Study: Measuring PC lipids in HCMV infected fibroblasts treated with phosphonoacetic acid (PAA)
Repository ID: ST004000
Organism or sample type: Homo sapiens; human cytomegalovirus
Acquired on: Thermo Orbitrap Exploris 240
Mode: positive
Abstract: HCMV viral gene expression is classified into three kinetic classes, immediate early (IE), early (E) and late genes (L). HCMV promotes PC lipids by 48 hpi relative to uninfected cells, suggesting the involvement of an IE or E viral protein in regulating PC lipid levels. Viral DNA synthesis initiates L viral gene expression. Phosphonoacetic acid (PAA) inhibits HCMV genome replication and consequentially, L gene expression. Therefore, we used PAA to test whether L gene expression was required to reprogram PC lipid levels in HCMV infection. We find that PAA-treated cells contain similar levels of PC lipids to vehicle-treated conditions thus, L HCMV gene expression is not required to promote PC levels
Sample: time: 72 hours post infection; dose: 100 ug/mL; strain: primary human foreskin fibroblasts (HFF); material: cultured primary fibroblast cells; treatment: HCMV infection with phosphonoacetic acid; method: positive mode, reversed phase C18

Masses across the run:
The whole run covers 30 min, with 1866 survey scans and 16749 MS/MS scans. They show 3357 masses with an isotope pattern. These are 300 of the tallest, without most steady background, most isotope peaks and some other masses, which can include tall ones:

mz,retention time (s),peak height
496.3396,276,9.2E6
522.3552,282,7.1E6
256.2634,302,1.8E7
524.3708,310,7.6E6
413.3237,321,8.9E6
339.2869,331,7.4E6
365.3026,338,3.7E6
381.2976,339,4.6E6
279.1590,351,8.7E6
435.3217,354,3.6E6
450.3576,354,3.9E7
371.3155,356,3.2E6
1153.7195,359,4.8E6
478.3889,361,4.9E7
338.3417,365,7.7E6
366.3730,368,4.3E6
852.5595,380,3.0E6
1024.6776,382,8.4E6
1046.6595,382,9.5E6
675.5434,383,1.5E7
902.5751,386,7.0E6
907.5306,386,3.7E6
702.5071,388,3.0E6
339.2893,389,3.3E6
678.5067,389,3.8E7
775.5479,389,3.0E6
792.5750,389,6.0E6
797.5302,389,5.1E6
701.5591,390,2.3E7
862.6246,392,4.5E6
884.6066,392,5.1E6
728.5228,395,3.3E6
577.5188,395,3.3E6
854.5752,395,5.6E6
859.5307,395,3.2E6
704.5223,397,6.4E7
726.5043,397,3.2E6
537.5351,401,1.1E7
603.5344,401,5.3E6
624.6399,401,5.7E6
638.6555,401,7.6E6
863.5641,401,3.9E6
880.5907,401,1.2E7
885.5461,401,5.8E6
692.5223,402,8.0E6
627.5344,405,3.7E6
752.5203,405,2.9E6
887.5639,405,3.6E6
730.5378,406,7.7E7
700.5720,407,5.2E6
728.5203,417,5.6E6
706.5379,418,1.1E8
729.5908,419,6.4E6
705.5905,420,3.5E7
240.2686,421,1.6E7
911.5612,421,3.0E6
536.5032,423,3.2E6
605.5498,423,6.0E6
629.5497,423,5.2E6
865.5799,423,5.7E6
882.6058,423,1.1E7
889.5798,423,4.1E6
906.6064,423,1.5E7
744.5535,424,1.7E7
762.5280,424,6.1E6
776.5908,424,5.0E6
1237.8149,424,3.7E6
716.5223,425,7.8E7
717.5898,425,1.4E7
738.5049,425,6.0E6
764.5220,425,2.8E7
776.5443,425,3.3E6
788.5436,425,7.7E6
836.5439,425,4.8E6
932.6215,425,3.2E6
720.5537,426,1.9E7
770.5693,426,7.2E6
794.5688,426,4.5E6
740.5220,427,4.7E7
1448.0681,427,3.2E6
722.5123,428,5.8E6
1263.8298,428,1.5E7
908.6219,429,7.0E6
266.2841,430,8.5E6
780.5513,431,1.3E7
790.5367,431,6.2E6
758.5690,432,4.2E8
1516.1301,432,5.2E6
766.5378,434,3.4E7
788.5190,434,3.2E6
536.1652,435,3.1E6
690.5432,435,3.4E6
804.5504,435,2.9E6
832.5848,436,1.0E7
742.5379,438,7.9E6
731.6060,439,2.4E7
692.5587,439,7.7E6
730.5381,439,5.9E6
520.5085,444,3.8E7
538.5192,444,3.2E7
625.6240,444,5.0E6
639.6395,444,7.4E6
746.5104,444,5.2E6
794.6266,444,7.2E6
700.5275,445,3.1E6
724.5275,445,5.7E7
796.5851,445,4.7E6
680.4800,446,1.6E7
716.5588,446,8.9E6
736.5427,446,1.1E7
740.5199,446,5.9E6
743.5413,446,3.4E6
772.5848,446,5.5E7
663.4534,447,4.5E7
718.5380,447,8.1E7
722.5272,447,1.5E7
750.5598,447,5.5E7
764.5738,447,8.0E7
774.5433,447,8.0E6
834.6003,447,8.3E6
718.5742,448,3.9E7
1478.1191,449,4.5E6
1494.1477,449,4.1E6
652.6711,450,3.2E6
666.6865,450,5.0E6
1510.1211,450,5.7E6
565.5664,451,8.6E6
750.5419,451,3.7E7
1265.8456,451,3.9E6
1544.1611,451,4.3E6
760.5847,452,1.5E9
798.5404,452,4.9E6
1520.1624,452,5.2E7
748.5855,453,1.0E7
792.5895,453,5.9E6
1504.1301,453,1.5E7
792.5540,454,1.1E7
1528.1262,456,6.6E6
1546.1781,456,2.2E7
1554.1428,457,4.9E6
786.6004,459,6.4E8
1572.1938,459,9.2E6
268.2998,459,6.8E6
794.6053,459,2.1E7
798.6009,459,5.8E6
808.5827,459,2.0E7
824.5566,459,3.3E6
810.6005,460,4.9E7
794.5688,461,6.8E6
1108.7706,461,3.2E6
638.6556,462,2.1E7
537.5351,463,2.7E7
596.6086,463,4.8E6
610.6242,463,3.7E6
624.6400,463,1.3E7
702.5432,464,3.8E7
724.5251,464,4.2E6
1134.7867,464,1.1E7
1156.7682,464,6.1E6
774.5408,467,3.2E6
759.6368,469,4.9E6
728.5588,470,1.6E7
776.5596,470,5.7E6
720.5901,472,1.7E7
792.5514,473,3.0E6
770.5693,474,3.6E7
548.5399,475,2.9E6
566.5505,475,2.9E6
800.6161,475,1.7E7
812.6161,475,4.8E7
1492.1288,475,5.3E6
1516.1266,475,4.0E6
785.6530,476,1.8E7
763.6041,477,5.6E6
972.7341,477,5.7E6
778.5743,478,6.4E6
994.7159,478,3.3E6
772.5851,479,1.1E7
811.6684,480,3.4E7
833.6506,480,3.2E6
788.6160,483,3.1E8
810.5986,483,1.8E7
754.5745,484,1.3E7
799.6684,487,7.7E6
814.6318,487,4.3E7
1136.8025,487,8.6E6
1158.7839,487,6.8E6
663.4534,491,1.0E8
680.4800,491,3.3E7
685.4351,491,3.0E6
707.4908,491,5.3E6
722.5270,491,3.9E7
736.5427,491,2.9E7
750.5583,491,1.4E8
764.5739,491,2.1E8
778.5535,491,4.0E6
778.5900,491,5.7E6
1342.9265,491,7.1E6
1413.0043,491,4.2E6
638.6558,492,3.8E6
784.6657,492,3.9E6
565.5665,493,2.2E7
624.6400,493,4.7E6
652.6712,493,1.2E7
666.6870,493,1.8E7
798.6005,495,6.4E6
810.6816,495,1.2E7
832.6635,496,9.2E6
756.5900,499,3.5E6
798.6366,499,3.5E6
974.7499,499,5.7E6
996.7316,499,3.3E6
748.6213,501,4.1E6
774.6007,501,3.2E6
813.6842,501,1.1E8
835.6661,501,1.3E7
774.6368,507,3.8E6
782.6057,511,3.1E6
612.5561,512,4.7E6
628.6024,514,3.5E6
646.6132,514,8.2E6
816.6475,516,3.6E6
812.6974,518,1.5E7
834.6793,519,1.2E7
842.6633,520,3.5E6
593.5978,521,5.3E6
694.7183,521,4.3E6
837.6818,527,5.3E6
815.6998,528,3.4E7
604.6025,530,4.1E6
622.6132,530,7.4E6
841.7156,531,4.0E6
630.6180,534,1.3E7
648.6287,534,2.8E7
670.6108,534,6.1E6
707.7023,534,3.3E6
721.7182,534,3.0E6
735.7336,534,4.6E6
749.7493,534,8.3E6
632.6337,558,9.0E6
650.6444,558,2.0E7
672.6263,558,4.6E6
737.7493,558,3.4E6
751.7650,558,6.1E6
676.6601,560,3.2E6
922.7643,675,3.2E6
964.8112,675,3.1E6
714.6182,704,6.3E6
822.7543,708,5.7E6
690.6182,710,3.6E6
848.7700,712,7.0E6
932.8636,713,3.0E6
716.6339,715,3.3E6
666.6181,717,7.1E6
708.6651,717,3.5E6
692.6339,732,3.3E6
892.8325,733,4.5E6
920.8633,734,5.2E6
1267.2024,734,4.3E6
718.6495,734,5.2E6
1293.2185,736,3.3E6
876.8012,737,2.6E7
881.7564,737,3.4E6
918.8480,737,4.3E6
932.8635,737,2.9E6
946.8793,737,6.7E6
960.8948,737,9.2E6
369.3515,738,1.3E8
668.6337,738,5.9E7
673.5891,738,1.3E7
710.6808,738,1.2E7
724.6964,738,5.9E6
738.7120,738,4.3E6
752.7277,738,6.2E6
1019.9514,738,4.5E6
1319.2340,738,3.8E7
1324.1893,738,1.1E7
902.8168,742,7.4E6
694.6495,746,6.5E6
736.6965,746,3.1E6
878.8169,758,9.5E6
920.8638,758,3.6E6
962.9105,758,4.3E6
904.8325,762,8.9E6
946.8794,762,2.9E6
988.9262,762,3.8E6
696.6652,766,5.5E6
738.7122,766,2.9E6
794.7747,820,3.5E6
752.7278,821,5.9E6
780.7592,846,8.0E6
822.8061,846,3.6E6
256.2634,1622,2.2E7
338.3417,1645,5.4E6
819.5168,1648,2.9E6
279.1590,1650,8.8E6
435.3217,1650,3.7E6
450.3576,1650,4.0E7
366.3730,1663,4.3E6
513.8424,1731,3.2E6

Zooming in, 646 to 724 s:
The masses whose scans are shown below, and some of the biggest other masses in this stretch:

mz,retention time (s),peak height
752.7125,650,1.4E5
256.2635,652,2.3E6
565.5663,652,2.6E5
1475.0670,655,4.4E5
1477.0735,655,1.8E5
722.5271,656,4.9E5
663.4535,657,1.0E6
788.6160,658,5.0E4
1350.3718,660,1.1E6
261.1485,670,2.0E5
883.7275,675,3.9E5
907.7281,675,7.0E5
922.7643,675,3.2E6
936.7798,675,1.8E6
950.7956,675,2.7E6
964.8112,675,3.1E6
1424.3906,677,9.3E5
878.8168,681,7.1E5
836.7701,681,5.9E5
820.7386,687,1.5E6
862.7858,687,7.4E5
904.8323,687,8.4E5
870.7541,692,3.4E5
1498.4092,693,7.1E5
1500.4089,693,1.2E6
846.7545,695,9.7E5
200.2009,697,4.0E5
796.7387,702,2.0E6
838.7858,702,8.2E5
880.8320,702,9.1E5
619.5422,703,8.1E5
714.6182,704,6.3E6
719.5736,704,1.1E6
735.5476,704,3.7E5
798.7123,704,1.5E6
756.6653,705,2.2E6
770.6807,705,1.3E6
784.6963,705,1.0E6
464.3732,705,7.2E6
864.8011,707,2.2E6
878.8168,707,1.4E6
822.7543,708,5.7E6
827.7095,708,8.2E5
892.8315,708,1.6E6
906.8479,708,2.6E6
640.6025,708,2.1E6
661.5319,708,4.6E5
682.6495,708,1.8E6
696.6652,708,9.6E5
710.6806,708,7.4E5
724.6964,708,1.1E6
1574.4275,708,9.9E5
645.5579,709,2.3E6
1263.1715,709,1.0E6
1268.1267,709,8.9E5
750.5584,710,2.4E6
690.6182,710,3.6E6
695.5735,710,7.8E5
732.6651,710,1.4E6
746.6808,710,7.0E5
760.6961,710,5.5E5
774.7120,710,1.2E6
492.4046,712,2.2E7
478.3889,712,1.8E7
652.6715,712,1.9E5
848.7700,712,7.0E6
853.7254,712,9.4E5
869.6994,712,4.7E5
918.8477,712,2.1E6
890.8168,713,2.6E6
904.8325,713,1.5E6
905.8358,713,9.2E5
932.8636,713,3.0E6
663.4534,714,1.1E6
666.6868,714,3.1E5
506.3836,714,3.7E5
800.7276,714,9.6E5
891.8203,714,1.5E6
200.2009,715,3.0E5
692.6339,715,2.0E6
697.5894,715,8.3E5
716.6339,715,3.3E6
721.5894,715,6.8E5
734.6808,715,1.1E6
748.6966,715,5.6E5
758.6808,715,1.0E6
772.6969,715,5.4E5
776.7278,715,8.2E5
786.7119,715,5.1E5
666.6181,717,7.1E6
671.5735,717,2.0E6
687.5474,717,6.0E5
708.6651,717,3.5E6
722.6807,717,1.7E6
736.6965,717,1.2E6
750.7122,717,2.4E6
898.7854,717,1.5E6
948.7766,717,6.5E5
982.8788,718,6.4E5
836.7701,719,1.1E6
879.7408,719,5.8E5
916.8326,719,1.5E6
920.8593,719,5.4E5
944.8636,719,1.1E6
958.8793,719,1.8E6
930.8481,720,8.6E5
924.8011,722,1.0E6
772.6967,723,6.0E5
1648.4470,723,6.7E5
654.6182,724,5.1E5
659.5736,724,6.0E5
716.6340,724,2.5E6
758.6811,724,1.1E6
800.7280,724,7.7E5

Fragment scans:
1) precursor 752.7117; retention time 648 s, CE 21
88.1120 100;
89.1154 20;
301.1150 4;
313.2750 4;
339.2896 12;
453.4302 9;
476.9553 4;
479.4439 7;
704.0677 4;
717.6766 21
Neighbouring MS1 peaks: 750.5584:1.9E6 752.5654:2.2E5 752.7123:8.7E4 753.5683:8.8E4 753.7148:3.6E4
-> Ion formula C47H94NO5+; adduct and structure open. Class: Glycerolipids.
Peak formulas, by exact mass:
- 339.2896 = C21H39O3+
- 453.4302 = C29H57O3+
- 717.6766 = C47H89O4+ (loss of H2O + NH3)

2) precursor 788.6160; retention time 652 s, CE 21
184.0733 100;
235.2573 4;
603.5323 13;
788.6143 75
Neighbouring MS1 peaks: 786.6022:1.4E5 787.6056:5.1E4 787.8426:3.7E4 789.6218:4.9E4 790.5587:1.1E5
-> Likely formula C44H86NO8P ([M+H]+, ion C44H87NO8P+). Class: Glycerophospholipids.
Peak formulas, by exact mass:
- 184.0733 = C5H15NO4P+
- 788.6143 = C44H87NO8P+ precursor

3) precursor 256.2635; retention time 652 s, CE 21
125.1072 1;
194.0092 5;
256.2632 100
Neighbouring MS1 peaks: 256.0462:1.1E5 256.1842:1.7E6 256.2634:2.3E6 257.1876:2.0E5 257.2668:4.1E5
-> Ion formula C16H34NO+; adduct and structure open. May be an in-source fragment.

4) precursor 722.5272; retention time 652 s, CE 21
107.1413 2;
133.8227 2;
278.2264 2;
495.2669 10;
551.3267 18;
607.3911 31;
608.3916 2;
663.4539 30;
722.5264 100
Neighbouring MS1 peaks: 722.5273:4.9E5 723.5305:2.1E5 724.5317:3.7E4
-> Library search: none. Tentative formulas, best first: C45H73NO4P+, score 0.38. Precursor loses C3H9N to 663.4539.

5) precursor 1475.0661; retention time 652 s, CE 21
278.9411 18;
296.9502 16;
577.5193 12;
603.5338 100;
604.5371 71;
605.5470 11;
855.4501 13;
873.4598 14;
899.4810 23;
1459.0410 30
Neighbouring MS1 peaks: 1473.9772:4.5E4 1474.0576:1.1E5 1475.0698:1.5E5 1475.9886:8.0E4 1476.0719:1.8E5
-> Ion formula C81H154NO17P2+; adduct and structure open. This scan alone may not settle the call. Some main peaks are unassigned, so the spectrum may be mixed.

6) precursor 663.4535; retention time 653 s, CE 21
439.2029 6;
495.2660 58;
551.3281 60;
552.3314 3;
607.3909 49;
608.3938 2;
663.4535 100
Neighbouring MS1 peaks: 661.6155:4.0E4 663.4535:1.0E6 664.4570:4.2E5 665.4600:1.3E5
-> [M+H]+ of C42H63O4P, probably Tris(2,4-di-tert-butylphenyl)phosphate, CC(C)(C)c1ccc(OP(=O)(Oc2ccc(C(C)(C)C)cc2C(C)(C)C)Oc2ccc(C(C)(C)C)cc2C(C)(C)C)c(C(C)(C)C)c1. Class: Organic phosphoric acids and derivatives.
Chance of each structure for C42H63O4P [M+H]+:
- Tris(2,4-di-tert-butylphenyl)phosphate, CC(C)(C)c1ccc(OP(=O)(Oc2ccc(C(C)(C)C)cc2C(C)(C)C)Oc2ccc(C(C)(C)C)cc2C(C)(C)C)c(C(C)(C)C)c1: 0.81
- not listed: 0.19
Peak formulas, by exact mass:
- 439.2029 = C26H32O4P+
- 495.2660 = C30H40O4P+
- 551.3281 = C34H48O4P+
- 607.3909 = C38H56O4P+ (loss of C4H8)
- 663.4535 = C42H64O4P+ precursor

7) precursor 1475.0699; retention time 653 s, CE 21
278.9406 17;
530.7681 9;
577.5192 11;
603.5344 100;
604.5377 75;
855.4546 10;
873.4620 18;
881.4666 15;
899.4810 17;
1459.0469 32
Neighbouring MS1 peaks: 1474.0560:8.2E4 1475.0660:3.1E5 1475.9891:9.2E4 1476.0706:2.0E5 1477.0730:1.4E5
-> Ion formula C81H154NO17P2+; adduct and structure open. This scan alone may not settle the call. Some main peaks are unassigned, so the spectrum may be mixed.

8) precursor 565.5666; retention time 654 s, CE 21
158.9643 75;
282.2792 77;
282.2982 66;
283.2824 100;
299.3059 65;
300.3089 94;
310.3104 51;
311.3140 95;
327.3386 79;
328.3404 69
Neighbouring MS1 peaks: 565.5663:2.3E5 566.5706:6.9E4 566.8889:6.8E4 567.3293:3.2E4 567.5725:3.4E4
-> Ion formula C36H73N2O2+; adduct and structure open. Some main peaks are unassigned, so the spectrum may be mixed.

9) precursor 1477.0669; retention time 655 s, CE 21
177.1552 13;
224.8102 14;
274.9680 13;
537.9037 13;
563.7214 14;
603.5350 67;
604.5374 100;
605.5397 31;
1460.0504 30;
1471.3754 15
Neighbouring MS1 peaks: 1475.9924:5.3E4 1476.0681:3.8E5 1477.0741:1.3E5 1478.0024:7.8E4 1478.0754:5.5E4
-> Best ion formula, uncertain: C81H154NO17P2+. What was isolated is the M+2 isotope of that ion.

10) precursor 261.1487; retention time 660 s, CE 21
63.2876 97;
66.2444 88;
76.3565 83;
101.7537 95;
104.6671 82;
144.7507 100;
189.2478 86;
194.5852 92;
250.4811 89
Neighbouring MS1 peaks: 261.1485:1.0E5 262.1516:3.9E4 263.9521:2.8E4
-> Best ion formula, uncertain: C16H21O3+. This scan alone may not settle the call. Some main peaks are unassigned, so the spectrum may be mixed.

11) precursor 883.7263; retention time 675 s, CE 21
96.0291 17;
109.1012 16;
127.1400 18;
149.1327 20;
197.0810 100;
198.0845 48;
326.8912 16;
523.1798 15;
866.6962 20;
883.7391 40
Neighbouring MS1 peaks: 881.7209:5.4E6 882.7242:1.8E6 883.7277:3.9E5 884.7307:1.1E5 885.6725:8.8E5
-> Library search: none. No confident formula.

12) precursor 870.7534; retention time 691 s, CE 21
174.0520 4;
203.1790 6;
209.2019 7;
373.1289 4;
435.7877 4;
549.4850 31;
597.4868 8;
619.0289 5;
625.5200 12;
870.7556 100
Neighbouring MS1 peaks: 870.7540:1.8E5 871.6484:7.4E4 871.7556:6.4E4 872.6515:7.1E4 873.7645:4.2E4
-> Ion formula C55H100NO6+; adduct and structure open.

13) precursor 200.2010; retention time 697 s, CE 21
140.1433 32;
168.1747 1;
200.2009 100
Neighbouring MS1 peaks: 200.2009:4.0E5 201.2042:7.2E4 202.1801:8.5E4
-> Likely formula C12H25NO ([M+H]+, ion C12H26NO+).
Peak formulas, by exact mass:
- 140.1433 = C9H18N+ (loss of C3H8O)
- 200.2009 = C12H26NO+ precursor

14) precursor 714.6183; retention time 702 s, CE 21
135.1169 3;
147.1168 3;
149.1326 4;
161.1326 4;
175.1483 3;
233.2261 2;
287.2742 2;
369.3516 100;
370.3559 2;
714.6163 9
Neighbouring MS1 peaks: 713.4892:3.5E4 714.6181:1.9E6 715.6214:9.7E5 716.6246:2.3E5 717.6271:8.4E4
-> Level 3: CE 22:6 | C49H76O2 | [M+NH4]+.
Peak formulas, by exact mass:
- 161.1326 = C12H17+
- 369.3516 = C27H45+
- 714.6163 = C49H80NO2+ precursor

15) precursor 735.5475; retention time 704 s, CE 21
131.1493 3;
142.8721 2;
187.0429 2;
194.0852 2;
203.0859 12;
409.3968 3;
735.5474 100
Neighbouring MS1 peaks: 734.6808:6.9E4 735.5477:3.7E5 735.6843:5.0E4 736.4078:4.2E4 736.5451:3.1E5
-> Appears at about the same time as scan 14, and the two masses fit one molecule, C49H76O2, as [M+NH4]+ there and [M+K]+ here. The ion is then C49H76KO2+.

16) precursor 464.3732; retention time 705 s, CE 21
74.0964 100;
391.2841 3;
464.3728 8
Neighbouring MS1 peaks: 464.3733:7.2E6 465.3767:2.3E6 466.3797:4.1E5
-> Best ion formula, uncertain: C28H50NO4+.
Peak formulas, by exact mass:
- 74.0964 = C4H12N+
- 464.3728 = C28H50NO4+ precursor

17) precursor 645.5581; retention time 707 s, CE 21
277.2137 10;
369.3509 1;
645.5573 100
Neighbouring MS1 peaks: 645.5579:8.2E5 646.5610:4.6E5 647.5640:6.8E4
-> Tentatively the lipid CE 16:1 (C43H74O2, [M+Na]+).
Peak formulas, by exact mass:
- 277.2137 = C16H30NaO2+
- 369.3509 = C27H45+
- 645.5573 = C43H74NaO2+ precursor

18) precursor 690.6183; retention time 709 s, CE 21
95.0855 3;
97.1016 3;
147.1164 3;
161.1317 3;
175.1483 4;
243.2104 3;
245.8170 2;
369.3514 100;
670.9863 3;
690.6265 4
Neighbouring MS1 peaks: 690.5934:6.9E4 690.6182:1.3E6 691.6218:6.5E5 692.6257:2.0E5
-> Level 3: CE 20:4 | C47H76O2 | [M+NH4]+.
Peak formulas, by exact mass:
- 175.1483 = C13H19+
- 369.3514 = C27H45+

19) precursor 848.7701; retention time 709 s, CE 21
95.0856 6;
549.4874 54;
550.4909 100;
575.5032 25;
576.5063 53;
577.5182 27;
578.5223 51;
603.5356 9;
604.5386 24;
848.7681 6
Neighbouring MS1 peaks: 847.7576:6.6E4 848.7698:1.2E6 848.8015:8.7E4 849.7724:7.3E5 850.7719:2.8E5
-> Lipid: TG 50:2 (C53H98O6, [M+NH4]+). Sum composition; the individual chains are not resolved.
Peak formulas, by exact mass:
- 95.0856 = C7H11+
- 549.4874 = C35H65O4+
- 575.5032 = C37H67O4+
- 577.5182 = C37H69O4+
- 603.5356 = C39H71O4+
- 848.7681 = C53H102NO6+ precursor

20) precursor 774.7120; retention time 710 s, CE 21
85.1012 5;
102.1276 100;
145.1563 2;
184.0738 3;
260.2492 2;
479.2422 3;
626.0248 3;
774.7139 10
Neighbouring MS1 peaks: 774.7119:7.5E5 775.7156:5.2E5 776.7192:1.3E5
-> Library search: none. No confident formula.

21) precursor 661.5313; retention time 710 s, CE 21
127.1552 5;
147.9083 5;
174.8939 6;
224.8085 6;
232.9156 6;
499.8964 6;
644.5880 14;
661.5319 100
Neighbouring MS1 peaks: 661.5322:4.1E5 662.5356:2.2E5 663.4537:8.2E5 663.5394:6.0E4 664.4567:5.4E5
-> Comes out with scan 17, and the two masses fit one molecule, C43H74O2, as [M+Na]+ there and [M+K]+ here. So this ion is probably C43H74KO2+.

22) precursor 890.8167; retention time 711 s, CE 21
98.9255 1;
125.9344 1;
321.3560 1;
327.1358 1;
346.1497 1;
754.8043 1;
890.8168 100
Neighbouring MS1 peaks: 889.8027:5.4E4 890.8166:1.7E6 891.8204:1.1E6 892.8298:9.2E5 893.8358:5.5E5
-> Best ion formula, uncertain: C56H108NO6+. This scan alone may not settle the call.

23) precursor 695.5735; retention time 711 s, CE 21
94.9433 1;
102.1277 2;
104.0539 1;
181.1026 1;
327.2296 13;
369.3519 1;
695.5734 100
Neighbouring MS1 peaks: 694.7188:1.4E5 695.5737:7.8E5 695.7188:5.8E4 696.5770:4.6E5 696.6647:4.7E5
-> Appears at about the same time as scan 18, and the two masses fit one molecule, C47H76O2, as [M+NH4]+ there and [M+Na]+ here. Tentatively the lipid CE 20:4 (C47H76O2, [M+Na]+). This ion alone may not settle the call.
Peak formulas, by exact mass:
- 327.2296 = C20H32NaO2+
- 369.3519 = C27H45+
- 695.5734 = C47H76NaO2+ precursor

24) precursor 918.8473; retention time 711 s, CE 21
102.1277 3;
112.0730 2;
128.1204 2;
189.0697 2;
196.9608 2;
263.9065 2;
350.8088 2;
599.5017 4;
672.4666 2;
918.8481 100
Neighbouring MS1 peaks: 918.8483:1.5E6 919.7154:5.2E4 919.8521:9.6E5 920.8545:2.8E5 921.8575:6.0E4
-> Best ion formula, uncertain: C58H112NO6+. This scan alone may not settle the call.

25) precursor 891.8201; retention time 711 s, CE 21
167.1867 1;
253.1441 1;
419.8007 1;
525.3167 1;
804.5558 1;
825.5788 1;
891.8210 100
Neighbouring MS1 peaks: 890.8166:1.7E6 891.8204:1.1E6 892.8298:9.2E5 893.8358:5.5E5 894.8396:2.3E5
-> Best ion formula, uncertain: C56H108NO6+. What was isolated is the M+1 isotope of that ion.

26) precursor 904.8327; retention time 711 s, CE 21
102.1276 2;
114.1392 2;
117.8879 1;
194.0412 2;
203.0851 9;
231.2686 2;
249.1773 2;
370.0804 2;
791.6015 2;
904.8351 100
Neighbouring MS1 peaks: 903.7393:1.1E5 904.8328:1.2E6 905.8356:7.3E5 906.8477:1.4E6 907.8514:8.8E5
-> Best ion formula, uncertain: C57H110NO6+.

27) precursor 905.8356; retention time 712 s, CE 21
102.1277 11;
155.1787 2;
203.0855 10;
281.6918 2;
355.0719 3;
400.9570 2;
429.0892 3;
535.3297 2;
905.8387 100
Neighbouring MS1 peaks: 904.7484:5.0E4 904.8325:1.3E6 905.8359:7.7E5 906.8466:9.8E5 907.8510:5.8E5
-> Best ion formula, uncertain: C57H110NO6+. What was isolated is the M+1 isotope of that ion.

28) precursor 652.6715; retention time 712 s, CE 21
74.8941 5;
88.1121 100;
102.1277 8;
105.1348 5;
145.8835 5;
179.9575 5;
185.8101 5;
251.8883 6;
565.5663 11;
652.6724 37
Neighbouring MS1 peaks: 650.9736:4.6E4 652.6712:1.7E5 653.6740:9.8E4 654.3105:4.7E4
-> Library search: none. Tentative formulas, best first: C41H86N3O2+, score 0.20.

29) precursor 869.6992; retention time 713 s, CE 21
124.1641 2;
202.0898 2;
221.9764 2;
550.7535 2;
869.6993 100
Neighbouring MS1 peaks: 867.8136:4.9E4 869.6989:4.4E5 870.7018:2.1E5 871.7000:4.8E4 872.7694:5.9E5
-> Appears at about the same time as scan 19, and together they fit one molecule, C53H98O6, as [M+NH4]+ there and [M+K]+ here. So this ion is probably C53H98KO6+.

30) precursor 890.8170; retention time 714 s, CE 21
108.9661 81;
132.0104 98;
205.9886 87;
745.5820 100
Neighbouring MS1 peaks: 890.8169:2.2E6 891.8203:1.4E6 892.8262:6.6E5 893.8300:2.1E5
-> Best ion formula, uncertain: C56H108NO6+. This scan alone may not settle the call. Some main peaks are unassigned, so the spectrum may be mixed.

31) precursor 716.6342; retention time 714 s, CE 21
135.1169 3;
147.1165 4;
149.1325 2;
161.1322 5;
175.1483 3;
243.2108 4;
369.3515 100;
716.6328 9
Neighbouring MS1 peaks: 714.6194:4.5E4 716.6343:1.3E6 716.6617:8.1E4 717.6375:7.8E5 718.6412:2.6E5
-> Lipid: CE 22:5 (C49H78O2, [M+NH4]+). Double-bond position and branching are not determined.
Peak formulas, by exact mass:
- 161.1322 = C12H17+
- 369.3515 = C27H45+
- 716.6328 = C49H82NO2+ precursor

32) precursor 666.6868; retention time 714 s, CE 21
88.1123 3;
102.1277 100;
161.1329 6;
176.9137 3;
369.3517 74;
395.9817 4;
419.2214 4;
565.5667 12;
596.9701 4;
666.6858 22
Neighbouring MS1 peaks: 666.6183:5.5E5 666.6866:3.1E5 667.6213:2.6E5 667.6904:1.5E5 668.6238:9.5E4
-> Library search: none. No confident formula. The spectrum may be mixed.

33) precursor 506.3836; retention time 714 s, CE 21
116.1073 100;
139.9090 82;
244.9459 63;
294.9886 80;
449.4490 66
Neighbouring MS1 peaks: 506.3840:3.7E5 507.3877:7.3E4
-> Best ion formula, uncertain: C30H52NO5+. Some main peaks are unassigned, so the spectrum may be mixed.

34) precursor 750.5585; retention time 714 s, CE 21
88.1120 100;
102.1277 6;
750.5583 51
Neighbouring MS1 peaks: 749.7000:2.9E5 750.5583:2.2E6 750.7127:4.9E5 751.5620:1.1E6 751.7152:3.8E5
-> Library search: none. Tentative formulas, best first: C47H77NO4P+, score 0.36.

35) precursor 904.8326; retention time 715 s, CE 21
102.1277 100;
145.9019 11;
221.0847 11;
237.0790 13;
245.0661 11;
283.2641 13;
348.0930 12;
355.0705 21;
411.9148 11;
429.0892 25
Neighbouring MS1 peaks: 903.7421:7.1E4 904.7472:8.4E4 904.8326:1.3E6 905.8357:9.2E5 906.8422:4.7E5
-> Best ion formula, uncertain: C57H110NO6+.

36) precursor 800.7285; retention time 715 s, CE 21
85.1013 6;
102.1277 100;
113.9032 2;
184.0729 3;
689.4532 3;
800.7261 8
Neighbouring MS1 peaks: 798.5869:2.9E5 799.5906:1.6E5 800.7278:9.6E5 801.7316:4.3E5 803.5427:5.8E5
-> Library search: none. No confident formula.

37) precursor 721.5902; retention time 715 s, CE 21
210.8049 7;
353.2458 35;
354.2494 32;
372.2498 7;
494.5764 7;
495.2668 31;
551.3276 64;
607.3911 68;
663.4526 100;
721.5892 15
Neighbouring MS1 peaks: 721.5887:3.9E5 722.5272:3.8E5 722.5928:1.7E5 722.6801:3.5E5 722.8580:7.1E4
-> Appears at about the same time as scan 31, and the two masses fit one molecule, C49H78O2, as [M+NH4]+ there and [M+Na]+ here. So this ion is probably C49H78NaO2+.

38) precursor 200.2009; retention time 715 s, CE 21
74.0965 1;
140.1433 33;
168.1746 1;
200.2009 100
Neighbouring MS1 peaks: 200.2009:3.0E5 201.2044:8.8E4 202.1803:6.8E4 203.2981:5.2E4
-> Likely formula C12H25NO ([M+H]+, ion C12H26NO+).
Peak formulas, by exact mass:
- 140.1433 = C9H18N+ (loss of C3H8O)
- 200.2009 = C12H26NO+ precursor

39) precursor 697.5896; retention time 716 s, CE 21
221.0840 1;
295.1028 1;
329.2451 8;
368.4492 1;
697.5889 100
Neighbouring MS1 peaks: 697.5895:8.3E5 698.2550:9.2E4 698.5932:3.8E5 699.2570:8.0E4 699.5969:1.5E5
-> Best ion formula, uncertain: C47H78NaO2+. Class: Steroids and steroid derivatives.
Peak formulas, by exact mass:
- 329.2451 = C20H34NaO2+
- 697.5889 = C47H78NaO2+ precursor

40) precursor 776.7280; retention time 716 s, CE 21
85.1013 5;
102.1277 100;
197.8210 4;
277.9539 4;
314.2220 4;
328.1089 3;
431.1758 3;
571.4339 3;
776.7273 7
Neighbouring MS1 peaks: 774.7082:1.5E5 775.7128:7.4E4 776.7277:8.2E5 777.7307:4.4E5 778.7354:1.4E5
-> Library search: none. No confident formula.

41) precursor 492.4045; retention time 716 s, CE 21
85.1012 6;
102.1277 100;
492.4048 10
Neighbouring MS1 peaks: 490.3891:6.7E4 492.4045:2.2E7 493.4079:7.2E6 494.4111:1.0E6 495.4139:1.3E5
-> Best ion formula, uncertain: C30H54NO4+.
Peak formulas, by exact mass:
- 85.1012 = C6H13+
- 102.1277 = C6H16N+
- 492.4048 = C30H54NO4+ precursor

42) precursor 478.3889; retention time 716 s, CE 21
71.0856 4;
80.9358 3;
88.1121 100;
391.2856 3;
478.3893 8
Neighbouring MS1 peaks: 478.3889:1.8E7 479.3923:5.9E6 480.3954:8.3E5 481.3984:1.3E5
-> Best ion formula, uncertain: C29H52NO4+.
Peak formulas, by exact mass:
- 88.1121 = C5H14N+
- 478.3893 = C29H52NO4+ precursor

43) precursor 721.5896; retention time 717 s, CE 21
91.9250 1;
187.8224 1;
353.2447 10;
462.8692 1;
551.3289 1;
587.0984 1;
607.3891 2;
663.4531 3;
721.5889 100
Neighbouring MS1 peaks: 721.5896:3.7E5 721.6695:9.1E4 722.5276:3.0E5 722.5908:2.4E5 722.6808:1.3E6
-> Appears at about the same time as scan 31, and together they fit one molecule, C49H78O2, as [M+NH4]+ there and [M+Na]+ here. Probably CE 22:5, C49H78O2, as [M+Na]+. This ion alone may not settle the call.
Peak formulas, by exact mass:
- 353.2447 = C22H34NaO2+
- 721.5889 = C49H78NaO2+ precursor

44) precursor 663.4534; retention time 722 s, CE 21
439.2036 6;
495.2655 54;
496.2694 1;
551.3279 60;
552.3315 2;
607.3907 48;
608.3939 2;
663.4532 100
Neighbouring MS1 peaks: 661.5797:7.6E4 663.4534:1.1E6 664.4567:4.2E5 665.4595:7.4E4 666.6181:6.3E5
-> [M+H]+ of C42H63O4P, probably Tris(2,4-di-tert-butylphenyl)phosphate, CC(C)(C)c1ccc(OP(=O)(Oc2ccc(C(C)(C)C)cc2C(C)(C)C)Oc2ccc(C(C)(C)C)cc2C(C)(C)C)c(C(C)(C)C)c1. Class: Organic phosphoric acids and derivatives.
Chance of each structure for C42H63O4P [M+H]+:
- Tris(2,4-di-tert-butylphenyl)phosphate, CC(C)(C)c1ccc(OP(=O)(Oc2ccc(C(C)(C)C)cc2C(C)(C)C)Oc2ccc(C(C)(C)C)cc2C(C)(C)C)c(C(C)(C)C)c1: 0.81
- not listed: 0.19
Peak formulas, by exact mass:
- 439.2036 = C26H32O4P+
- 495.2655 = C30H40O4P+
- 551.3279 = C34H48O4P+
- 607.3907 = C38H56O4P+ (loss of C4H8)
- 663.4532 = C42H64O4P+ precursor

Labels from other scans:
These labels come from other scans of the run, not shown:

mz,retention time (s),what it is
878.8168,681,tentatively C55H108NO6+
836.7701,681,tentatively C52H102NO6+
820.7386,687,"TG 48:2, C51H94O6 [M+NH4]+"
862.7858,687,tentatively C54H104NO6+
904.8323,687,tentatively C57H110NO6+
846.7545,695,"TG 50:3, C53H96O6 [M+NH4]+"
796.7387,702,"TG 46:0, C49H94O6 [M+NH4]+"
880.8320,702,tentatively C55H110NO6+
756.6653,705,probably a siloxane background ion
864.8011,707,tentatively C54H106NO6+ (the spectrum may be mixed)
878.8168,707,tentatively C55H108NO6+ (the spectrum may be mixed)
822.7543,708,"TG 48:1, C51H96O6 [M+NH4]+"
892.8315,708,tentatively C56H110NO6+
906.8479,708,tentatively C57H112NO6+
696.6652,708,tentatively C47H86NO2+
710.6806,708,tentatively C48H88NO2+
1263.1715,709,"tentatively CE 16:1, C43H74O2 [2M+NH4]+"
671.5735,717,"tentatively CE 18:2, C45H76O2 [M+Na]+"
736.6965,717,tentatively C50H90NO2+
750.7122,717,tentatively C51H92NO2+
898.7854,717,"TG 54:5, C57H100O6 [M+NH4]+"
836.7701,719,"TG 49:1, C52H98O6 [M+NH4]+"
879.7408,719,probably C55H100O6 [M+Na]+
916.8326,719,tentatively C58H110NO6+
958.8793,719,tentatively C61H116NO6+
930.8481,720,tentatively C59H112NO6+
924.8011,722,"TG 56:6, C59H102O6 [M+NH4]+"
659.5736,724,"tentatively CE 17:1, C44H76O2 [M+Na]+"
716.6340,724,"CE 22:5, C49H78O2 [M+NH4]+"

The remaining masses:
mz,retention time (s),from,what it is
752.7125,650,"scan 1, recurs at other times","C47H94NO5+ (perhaps background, or a peak's tail)"
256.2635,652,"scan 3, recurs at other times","probably C16H34NO+ (perhaps background, or a peak's tail)"
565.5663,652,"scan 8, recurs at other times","probably C36H73N2O2+ (the spectrum may be mixed) (perhaps background, or a peak's tail)"
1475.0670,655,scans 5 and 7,probably C81H154NO17P2+ (the spectrum may be mixed)
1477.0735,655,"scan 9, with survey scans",probably an isotope peak of 1475.0670
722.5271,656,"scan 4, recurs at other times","unknown (perhaps background, or a peak's tail)"
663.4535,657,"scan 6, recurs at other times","likely Tris(2,4-di-tert-butylphenyl)phosphate, C42H63O4P [M+H]+, usually a lab contaminant (perhaps background, or a peak's tail)"
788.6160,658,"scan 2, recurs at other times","probably C44H86NO8P [M+H]+ (perhaps background, or a peak's tail)"
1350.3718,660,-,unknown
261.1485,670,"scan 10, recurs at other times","tentatively C16H21O3+ (the spectrum may be mixed) (perhaps background, or a peak's tail)"
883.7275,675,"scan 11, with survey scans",probably an isotope peak of 880.7175
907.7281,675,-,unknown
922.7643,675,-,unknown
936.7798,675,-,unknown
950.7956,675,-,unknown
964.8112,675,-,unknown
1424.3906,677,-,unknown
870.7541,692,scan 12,probably C55H100NO6+
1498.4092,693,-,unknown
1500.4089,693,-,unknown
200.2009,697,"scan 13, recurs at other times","probably C12H25NO [M+H]+ (perhaps background, or a peak's tail)"
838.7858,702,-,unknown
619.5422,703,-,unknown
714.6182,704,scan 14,"CE 22:6, C49H76O2 [M+NH4]+"
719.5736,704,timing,probably [M+Na]+ of the molecule that gives 714.6182 (CE 22:6)
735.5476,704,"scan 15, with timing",probably [M+K]+ of the molecule that gives 714.6182 (CE 22:6)
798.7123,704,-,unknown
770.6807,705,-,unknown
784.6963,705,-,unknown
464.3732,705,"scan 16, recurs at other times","tentatively C28H50NO4+ (perhaps background, or a peak's tail)"
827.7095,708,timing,probably [M+Na]+ of the molecule that gives 822.7543 (TG 48:1)
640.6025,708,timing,probably [M+NH4]+ of the molecule that gives 645.5579 (tentatively CE 16:1)
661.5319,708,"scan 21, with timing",probably [M+K]+ of the molecule that gives 645.5579 (tentatively CE 16:1)
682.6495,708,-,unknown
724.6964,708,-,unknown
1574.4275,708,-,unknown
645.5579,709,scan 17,"tentatively CE 16:1, C43H74O2 [M+Na]+"
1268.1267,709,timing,probably [2M+Na]+ of the molecule that gives 645.5579 (tentatively CE 16:1)
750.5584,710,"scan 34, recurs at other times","unknown (perhaps background, or a peak's tail)"
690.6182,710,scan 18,"CE 20:4, C47H76O2 [M+NH4]+"
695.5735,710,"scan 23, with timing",probably [M+Na]+ of the molecule that gives 690.6182 (CE 20:4)
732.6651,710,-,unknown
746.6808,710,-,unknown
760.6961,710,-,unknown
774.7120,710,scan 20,unknown
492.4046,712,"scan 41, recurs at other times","tentatively C30H54NO4+ (perhaps background, or a peak's tail)"
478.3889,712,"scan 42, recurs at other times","tentatively C29H52NO4+ (perhaps background, or a peak's tail)"
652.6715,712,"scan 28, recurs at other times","unknown (perhaps background, or a peak's tail)"
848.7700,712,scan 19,"TG 50:2, C53H98O6 [M+NH4]+"
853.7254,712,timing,probably [M+Na]+ of the molecule that gives 848.7700 (TG 50:2)
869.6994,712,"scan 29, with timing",probably [M+K]+ of the molecule that gives 848.7700 (TG 50:2)
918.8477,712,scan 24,tentatively C58H112NO6+
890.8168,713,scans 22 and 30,tentatively C56H108NO6+
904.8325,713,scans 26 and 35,tentatively C57H110NO6+
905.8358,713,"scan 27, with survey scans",probably an isotope peak of 904.8325
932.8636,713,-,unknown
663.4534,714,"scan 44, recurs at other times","likely Tris(2,4-di-tert-butylphenyl)phosphate, C42H63O4P [M+H]+, usually a lab contaminant (perhaps background, or a peak's tail)"
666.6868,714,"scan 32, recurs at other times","unknown (perhaps background, or a peak's tail)"
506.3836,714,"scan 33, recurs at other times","tentatively C30H52NO5+ (the spectrum may be mixed) (perhaps background, or a peak's tail)"
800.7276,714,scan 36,unknown
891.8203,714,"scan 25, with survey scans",probably an isotope peak of 890.8168
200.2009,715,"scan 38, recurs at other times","probably C12H25NO [M+H]+ (perhaps background, or a peak's tail)"
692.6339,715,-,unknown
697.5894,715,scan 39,tentatively C47H78NaO2+
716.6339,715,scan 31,"CE 22:5, C49H78O2 [M+NH4]+"
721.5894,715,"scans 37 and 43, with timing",probably [M+Na]+ of the molecule that gives 716.6339 (CE 22:5)
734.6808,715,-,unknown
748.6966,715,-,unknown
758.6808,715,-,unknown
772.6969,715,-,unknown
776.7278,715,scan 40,unknown
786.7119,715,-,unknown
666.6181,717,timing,probably [M+NH4]+ of the molecule that gives 671.5735 (tentatively CE 18:2)
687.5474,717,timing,probably [M+K]+ of the molecule that gives 671.5735 (tentatively CE 18:2)
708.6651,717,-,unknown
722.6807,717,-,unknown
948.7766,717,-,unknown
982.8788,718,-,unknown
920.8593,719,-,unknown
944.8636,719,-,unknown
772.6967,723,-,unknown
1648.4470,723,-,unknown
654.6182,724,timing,probably [M+NH4]+ of the molecule that gives 659.5736 (tentatively CE 17:1)
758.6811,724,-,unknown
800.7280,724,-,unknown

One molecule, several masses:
- At 704 s, 3 masses probably come from one molecule, CE 22:6 (C49H76O2): 714.6182 [M+NH4]+, 719.5736 [M+Na]+ and 735.5476 [M+K]+.
- At 708 s, 2 masses probably come from one molecule, TG 48:1 (C51H96O6): 822.7543 [M+NH4]+ and 827.7095 [M+Na]+.
- At 709 s, 4 masses probably come from one molecule, tentatively CE 16:1 (C43H74O2): 645.5579 [M+Na]+, 640.6025 [M+NH4]+, 661.5319 [M+K]+ and 1268.1267 [2M+Na]+.
- At 710 s, 2 masses probably come from one molecule, CE 20:4 (C47H76O2): 690.6182 [M+NH4]+ and 695.5735 [M+Na]+.
- At 712 s, 3 masses probably come from one molecule, TG 50:2 (C53H98O6): 848.7700 [M+NH4]+, 853.7254 [M+Na]+ and 869.6994 [M+K]+.
- At 715 s, 2 masses probably come from one molecule, CE 22:5 (C49H78O2): 716.6339 [M+NH4]+ and 721.5894 [M+Na]+.
- At 717 s, 3 masses probably come from one molecule, tentatively CE 18:2 (C45H76O2): 671.5735 [M+Na]+, 666.6181 [M+NH4]+ and 687.5474 [M+K]+.
- At 724 s, 2 masses probably come from one molecule, tentatively CE 17:1 (C44H76O2): 659.5736 [M+Na]+ and 654.6182 [M+NH4]+.